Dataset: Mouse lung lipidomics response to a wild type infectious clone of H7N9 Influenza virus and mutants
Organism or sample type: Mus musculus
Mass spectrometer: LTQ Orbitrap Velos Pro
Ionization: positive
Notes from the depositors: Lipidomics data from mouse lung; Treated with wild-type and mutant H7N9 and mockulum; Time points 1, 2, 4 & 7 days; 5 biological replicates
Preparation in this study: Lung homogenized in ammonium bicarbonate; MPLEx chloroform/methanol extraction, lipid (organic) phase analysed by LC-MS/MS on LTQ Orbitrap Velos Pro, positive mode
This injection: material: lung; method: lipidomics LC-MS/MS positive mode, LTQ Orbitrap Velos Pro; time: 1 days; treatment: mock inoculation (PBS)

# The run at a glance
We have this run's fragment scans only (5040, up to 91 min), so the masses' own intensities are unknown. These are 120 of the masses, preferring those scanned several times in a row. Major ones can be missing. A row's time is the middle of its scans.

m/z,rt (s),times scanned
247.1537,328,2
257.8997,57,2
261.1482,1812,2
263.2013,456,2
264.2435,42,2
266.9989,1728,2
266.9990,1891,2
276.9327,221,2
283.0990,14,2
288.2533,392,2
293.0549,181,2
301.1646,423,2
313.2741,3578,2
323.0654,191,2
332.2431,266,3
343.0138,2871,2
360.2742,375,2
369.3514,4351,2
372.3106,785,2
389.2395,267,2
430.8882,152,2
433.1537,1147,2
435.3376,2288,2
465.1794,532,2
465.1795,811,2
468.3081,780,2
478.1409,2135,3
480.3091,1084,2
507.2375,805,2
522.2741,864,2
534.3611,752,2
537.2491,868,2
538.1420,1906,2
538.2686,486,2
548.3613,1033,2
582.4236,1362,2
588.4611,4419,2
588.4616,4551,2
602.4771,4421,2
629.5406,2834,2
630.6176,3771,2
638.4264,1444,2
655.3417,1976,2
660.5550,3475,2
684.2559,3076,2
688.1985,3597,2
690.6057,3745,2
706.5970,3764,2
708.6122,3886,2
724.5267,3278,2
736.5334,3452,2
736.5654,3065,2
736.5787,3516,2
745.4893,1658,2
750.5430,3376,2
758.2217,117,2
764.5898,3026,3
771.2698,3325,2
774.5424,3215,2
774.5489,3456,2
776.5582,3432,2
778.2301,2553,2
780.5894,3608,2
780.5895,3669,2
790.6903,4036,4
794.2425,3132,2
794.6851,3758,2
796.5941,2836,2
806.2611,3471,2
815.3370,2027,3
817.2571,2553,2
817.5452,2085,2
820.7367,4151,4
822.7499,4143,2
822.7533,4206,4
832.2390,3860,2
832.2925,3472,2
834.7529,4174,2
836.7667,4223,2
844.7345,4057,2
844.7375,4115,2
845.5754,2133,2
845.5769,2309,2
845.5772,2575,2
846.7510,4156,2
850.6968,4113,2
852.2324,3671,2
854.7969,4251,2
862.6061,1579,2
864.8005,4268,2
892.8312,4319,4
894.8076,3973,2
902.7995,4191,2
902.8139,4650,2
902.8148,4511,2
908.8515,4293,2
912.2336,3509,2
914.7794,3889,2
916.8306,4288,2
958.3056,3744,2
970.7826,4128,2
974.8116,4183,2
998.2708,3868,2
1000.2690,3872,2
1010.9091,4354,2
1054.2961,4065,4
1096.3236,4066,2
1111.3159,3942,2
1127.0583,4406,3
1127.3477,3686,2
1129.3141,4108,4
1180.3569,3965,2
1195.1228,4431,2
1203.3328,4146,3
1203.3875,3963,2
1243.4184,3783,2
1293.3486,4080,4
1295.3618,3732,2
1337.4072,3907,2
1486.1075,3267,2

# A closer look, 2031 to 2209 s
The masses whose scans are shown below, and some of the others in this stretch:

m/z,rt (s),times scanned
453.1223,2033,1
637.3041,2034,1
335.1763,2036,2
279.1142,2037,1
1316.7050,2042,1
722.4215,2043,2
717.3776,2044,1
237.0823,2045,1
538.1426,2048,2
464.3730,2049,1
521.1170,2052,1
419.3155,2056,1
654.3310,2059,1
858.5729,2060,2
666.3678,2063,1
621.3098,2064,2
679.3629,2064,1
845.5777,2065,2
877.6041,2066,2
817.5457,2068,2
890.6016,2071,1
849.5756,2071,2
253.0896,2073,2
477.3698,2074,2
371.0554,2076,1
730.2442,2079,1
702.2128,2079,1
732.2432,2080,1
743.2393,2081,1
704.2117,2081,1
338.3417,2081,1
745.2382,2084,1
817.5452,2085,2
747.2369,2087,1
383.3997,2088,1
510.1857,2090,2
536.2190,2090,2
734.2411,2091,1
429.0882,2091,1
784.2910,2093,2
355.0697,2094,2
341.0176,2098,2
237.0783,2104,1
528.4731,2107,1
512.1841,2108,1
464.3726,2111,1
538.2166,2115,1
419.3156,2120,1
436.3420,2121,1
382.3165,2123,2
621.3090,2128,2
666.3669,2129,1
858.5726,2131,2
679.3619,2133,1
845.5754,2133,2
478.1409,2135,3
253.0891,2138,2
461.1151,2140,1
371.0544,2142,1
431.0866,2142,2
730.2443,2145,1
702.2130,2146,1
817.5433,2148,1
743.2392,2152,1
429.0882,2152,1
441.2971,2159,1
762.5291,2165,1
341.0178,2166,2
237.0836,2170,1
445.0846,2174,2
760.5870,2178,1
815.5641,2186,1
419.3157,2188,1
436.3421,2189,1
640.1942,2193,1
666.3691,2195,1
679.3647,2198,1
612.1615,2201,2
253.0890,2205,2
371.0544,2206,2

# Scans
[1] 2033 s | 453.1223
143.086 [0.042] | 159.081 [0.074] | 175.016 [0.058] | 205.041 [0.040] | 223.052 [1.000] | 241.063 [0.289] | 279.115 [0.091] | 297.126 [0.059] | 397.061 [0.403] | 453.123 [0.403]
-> Tentative formulas, best first: C21H27O7P2+, score 0.31. Neutral losses: C4H8 to 397.061.

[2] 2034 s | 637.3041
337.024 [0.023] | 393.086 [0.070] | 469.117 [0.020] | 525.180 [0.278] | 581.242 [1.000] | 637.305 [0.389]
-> Tentative formulas, best first: C29H49O15+, score 0.54. If right, neutral C29H48O15, [M+H]+. Under C29H49O15+: assigned product ions: 581.242 C25H41O15+, 525.180 C21H33O15+, 393.086 C11H21O15+. Neutral losses: C4H8 to 581.242.

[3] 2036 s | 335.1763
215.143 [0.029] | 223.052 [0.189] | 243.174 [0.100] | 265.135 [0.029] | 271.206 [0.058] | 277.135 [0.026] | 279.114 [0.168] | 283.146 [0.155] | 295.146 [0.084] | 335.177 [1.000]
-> Tentative formulas, best first: C20H28ClO2+, score 0.32. Neutral losses: C4H8 to 279.114.

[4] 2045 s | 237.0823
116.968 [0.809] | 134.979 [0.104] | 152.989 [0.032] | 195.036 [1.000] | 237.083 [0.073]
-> Likely inorganic or metal-containing ion. Confidence 0.93.

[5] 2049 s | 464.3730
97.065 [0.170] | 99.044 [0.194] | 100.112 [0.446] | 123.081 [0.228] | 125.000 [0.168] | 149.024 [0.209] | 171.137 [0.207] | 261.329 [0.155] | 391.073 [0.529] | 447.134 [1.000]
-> Tentative composition C28H50NO4+. This scan alone may not settle the call.

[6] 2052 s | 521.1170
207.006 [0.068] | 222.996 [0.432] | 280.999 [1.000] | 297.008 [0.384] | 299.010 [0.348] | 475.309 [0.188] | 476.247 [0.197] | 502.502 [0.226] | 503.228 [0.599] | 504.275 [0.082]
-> Likely siloxane background ion. This scan alone may not settle the call. Confidence 0.93.

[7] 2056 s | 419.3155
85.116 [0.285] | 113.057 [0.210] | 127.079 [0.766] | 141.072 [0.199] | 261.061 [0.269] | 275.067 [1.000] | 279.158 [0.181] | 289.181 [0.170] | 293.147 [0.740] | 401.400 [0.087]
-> Tentative composition C26H43O4+. This scan alone may not settle the call. Some main peaks are unassigned, so the spectrum may be mixed.

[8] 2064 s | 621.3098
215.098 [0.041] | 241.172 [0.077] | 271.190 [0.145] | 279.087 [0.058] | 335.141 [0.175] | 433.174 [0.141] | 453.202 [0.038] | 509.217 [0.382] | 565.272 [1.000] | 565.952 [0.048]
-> Ion formula C33H51O7P2+; adduct and structure open. This scan alone may not settle the call.

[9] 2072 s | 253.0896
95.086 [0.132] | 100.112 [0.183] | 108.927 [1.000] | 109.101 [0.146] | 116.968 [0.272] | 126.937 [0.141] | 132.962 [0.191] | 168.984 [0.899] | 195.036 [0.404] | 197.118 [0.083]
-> Low-mass fragments fit 109.101 C8H13+, 95.086 C7H11+.

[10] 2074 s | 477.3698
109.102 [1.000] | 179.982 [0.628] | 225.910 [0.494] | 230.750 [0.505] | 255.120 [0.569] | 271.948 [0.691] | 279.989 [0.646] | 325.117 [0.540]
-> Tentative composition C28H49N2O4+. This scan alone may not settle the call.

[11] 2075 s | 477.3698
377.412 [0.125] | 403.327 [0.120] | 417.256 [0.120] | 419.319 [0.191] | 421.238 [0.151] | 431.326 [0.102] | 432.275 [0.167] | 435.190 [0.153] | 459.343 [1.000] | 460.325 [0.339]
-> Tentative composition C28H49N2O4+. This scan alone may not settle the call. Some main peaks are unassigned, so the spectrum may be mixed.

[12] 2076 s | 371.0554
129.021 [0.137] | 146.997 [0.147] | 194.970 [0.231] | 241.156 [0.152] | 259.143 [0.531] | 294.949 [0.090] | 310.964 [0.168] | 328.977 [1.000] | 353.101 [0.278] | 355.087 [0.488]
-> Likely metal adduct ion. This scan alone may not settle the call. Confidence 0.50.

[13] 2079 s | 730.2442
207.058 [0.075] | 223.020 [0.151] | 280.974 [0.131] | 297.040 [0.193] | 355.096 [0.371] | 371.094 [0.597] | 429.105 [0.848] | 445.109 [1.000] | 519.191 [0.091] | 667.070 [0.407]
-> Tentative formulas, best first: C34H40N3O15+, score 0.09.

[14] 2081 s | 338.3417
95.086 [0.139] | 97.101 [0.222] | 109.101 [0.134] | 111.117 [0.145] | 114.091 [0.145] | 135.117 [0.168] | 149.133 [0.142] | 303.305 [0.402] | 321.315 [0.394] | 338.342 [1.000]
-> Ion C22H44NO+, likely [M+H]+ of C22H43NO; structure open. Confidence 0.97. Likely class: Fatty Acyls.
Annotated peaks: 95.086 C7H11+; 97.101 C7H13+; 109.101 C8H13+; 111.117 C8H15+; 114.091 C6H12NO+; 135.117 C10H15+; 149.133 C11H17+; 303.305 C22H39+ (loss of H2O + NH3); 321.315 C22H41O+ (loss of NH3); 338.342 C22H44NO+ (precursor)

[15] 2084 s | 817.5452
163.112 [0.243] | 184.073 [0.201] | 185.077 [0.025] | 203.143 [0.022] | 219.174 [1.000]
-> Ion C48H73N4O7+, likely [M+NH4]+ of C48H69N3O7; structure open. Another ion of the same compound would help confirm this. Confidence 0.71.
Annotated peaks: 163.112 C11H15O+; 219.174 C15H23O+

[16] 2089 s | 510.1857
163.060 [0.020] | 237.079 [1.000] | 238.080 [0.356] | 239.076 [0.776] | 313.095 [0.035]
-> Tentative formulas, best first: C26H28N3O8+, score 0.31.

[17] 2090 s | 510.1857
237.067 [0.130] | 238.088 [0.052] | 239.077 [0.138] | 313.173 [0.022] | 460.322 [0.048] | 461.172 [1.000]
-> Tentative formulas, best first: C22H34NNaO9P+, score 0.19.

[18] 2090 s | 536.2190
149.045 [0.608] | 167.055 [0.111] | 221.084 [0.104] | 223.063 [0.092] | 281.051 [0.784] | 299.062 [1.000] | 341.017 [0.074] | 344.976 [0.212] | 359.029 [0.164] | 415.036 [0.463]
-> Low-mass fragments fit 149.045 C5H9O5+.

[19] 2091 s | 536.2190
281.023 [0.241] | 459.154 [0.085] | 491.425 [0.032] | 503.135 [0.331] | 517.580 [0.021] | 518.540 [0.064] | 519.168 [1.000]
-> Likely siloxane background ion. This scan alone may not settle the call. Confidence 0.93.

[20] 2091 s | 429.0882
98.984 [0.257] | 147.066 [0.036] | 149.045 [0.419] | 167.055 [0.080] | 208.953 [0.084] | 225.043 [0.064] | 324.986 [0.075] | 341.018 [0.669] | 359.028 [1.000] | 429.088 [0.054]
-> Likely siloxane background ion. Confidence 0.95.

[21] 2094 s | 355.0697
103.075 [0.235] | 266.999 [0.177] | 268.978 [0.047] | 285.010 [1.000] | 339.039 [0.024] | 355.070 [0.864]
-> Likely siloxane background ion. Confidence 0.95.

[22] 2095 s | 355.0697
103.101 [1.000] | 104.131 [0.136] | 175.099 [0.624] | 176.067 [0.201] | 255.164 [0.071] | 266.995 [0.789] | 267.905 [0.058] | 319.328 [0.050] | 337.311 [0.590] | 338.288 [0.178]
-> Likely siloxane background ion. This scan alone may not settle the call. Confidence 0.93.

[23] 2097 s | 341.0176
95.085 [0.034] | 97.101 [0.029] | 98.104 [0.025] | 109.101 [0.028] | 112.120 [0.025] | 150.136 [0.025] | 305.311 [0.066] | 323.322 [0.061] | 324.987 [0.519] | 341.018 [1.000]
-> Tentative formulas, best first: C14H14ClN2O2S2+, score 0.78. If right, neutral C14H13ClN2O2S2, [M+H]+. Under C14H14ClN2O2S2+: assigned ions: 324.987 C13H10ClN2O2S2+, 95.085 C7H11+.

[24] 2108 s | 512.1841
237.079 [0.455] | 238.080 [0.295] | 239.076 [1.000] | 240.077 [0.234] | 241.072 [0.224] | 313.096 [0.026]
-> Tentative formulas, best first: C20H31N3NaO11+, score 0.22.

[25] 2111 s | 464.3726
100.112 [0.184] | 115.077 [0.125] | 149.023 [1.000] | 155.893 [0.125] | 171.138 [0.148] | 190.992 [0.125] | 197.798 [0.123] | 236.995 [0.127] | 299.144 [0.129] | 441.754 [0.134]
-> Ion formula C28H50NO4+; adduct and structure open. Confidence 0.92. Likely class: Benzene and substituted derivatives.
Annotated peaks: 149.023 C8H5O3+; 171.138 C10H19O2+

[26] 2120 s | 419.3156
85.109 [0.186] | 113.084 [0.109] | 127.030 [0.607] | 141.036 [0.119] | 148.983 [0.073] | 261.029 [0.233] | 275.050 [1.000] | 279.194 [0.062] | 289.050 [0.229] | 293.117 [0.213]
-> Tentative composition C26H43O4+. This scan alone may not settle the call. Some main peaks are unassigned, so the spectrum may be mixed.

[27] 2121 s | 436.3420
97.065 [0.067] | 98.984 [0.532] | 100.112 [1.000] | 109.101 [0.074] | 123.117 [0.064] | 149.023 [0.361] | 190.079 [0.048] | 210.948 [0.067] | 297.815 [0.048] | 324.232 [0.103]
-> Tentative composition C26H46NO4+. The call may need more than this one scan. Confidence 0.54.
Annotated peaks: 97.065 C6H9O+; 109.101 C8H13+; 123.117 C9H15+; 149.023 C8H5O3+

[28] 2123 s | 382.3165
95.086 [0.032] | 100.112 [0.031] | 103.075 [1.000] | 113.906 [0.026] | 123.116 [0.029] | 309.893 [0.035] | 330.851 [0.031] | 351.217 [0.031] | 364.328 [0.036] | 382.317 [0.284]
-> Low-mass fragments fit 103.075 C5H11O2+.

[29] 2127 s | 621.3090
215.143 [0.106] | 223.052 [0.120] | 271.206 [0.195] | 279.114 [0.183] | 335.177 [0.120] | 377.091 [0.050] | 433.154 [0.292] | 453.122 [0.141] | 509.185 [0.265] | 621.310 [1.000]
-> Ion C33H51O7P2+, likely [M+H]+ of C33H50O7P2; structure open. Confidence 0.96. Likely class: Benzene and substituted derivatives.
Annotated peaks: 215.143 C15H19O+; 223.052 C11H12O3P+; 271.206 C19H27O+; 279.114 C15H20O3P+; 335.177 C19H28O3P+; 377.091 C15H23O7P2+; 433.154 C19H31O7P2+ (loss of C14H20); 453.122 C21H27O7P2+ (loss of C12H24); 509.185 C25H35O7P2+ (loss of C8H16); 621.310 C33H51O7P2+ (precursor)

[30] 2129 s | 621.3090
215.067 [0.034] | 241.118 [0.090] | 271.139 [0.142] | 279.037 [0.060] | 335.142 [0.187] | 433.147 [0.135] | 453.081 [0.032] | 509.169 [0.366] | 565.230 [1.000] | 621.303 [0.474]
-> Ion formula C33H51O7P2+; adduct and structure open. This scan alone may not settle the call. Some main peaks are unassigned, so the spectrum may be mixed.

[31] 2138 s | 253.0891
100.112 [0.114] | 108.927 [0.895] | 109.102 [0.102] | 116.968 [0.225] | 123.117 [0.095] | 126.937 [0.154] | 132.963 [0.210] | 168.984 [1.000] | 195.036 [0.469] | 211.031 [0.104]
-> Low-mass fragments fit 123.117 C9H15+, 109.102 C8H13+.

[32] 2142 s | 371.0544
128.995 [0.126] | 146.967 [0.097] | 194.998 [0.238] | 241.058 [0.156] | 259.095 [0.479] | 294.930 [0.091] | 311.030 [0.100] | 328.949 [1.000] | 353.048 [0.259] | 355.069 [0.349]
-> Likely metal adduct ion. This scan alone may not settle the call. Confidence 0.72.

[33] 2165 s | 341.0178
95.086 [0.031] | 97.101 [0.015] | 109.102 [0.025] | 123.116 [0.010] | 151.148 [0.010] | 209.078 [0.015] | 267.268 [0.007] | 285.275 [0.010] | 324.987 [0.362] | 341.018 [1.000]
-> Tentative formulas, best first: C10H15O9P2+, score 0.42; C12H15KO7P+, score 0.09. Low-mass fragments fit 109.102 C8H13+, 95.086 C7H11+.

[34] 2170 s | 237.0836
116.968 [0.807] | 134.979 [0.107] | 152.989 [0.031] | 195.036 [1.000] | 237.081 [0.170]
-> Likely inorganic or metal-containing ion. Confidence 0.93.

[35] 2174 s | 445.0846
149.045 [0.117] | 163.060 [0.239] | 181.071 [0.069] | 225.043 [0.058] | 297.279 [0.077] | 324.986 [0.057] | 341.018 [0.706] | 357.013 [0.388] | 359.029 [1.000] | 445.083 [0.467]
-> Likely siloxane background ion. Confidence 0.95.

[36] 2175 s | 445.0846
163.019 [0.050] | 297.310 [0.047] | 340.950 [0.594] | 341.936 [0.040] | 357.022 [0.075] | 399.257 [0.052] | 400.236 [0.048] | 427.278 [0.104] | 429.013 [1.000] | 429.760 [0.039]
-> Likely siloxane background ion. This scan alone may not settle the call. Confidence 0.93.

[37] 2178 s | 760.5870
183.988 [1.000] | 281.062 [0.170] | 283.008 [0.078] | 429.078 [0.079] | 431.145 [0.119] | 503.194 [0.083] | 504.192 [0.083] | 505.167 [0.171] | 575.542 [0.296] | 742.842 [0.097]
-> Tentative composition C42H83NO8P+. This scan alone may not settle the call.

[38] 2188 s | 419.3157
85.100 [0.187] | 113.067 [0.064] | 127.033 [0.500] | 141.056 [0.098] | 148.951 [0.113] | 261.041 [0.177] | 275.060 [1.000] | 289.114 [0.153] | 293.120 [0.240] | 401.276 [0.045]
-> Tentative composition C26H43O4+. This scan alone may not settle the call. Some main peaks are unassigned, so the spectrum may be mixed.

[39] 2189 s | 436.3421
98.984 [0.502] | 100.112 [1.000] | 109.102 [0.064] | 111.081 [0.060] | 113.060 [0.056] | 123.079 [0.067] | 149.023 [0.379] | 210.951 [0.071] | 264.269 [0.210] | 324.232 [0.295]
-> Low-mass fragments fit 113.060 C6H9O2+, 111.081 C7H11O+, 109.102 C8H13+, 100.112 C6H14N+.

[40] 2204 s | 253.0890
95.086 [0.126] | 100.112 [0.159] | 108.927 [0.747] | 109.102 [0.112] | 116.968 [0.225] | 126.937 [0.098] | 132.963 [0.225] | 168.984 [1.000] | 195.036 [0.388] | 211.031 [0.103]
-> Low-mass fragments fit 109.102 C8H13+, 95.086 C7H11+.

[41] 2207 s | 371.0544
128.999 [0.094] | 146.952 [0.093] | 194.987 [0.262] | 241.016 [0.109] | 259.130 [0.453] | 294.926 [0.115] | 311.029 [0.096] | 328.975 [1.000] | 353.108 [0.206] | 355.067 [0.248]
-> Likely metal adduct ion. This scan alone may not settle the call. Confidence 0.76.

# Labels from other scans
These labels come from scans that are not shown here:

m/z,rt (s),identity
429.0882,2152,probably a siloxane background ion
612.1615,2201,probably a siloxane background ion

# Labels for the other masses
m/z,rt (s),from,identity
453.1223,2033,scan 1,unknown
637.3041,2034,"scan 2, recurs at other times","unknown (perhaps background, or a peak's tail)"
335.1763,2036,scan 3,unknown
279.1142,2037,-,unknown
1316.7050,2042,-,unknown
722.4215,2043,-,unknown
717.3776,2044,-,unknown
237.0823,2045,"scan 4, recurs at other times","probably an inorganic or metal-containing ion (perhaps background, or a peak's tail)"
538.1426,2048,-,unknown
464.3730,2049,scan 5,tentatively C28H50NO4+
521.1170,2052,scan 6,probably a siloxane background ion
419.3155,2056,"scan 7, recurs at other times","tentatively C26H43O4+ (the spectrum may be mixed) (perhaps background, or a peak's tail)"
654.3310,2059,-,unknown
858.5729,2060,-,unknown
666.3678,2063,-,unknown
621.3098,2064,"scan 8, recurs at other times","probably C33H51O7P2+ (perhaps background, or a peak's tail)"
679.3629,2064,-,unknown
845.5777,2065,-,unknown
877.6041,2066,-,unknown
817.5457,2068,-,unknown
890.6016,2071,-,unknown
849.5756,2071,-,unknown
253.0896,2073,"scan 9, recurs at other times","unknown (perhaps background, or a peak's tail)"
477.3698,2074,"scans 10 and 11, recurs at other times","tentatively C28H49N2O4+ (perhaps background, or a peak's tail)"
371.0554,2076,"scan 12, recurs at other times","probably a metal adduct ion (perhaps background, or a peak's tail)"
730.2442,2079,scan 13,unknown
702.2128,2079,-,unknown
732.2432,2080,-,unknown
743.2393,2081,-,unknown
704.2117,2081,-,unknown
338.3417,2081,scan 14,probably C22H43NO [M+H]+
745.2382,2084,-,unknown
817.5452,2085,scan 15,probably C48H69N3O7 [M+NH4]+
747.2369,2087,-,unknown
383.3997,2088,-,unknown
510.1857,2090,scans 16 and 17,unknown
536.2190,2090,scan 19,probably a siloxane background ion
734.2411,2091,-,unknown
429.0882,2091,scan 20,probably a siloxane background ion
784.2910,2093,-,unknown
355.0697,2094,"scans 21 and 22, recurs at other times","probably a siloxane background ion (perhaps background, or a peak's tail)"
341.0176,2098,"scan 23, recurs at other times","unknown (perhaps background, or a peak's tail)"
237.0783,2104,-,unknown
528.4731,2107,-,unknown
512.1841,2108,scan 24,unknown
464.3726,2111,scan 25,C28H50NO4+
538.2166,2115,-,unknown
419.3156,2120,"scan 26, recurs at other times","tentatively C26H43O4+ (the spectrum may be mixed) (perhaps background, or a peak's tail)"
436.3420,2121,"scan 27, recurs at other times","tentatively C26H46NO4+ (perhaps background, or a peak's tail)"
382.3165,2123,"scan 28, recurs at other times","unknown (perhaps background, or a peak's tail)"
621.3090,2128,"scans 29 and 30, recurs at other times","probably C33H50O7P2 [M+H]+ (perhaps background, or a peak's tail)"
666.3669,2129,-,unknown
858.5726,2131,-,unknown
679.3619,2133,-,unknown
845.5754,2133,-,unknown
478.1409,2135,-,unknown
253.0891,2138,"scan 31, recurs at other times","unknown (perhaps background, or a peak's tail)"
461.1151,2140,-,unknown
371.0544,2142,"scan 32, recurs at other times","probably a metal adduct ion (perhaps background, or a peak's tail)"
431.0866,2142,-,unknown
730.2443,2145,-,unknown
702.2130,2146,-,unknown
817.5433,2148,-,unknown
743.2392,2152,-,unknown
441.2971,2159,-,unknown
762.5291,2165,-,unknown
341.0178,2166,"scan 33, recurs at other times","unknown (perhaps background, or a peak's tail)"
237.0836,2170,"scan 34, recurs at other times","probably an inorganic or metal-containing ion (perhaps background, or a peak's tail)"
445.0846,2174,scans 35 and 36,probably a siloxane background ion
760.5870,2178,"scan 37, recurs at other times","tentatively C42H83NO8P+ (perhaps background, or a peak's tail)"
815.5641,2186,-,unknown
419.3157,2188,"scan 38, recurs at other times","tentatively C26H43O4+ (the spectrum may be mixed) (perhaps background, or a peak's tail)"
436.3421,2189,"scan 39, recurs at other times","unknown (perhaps background, or a peak's tail)"
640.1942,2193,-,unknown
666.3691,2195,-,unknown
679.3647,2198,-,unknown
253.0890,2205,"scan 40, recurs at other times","unknown (perhaps background, or a peak's tail)"
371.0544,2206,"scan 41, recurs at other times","probably a metal adduct ion (perhaps background, or a peak's tail)"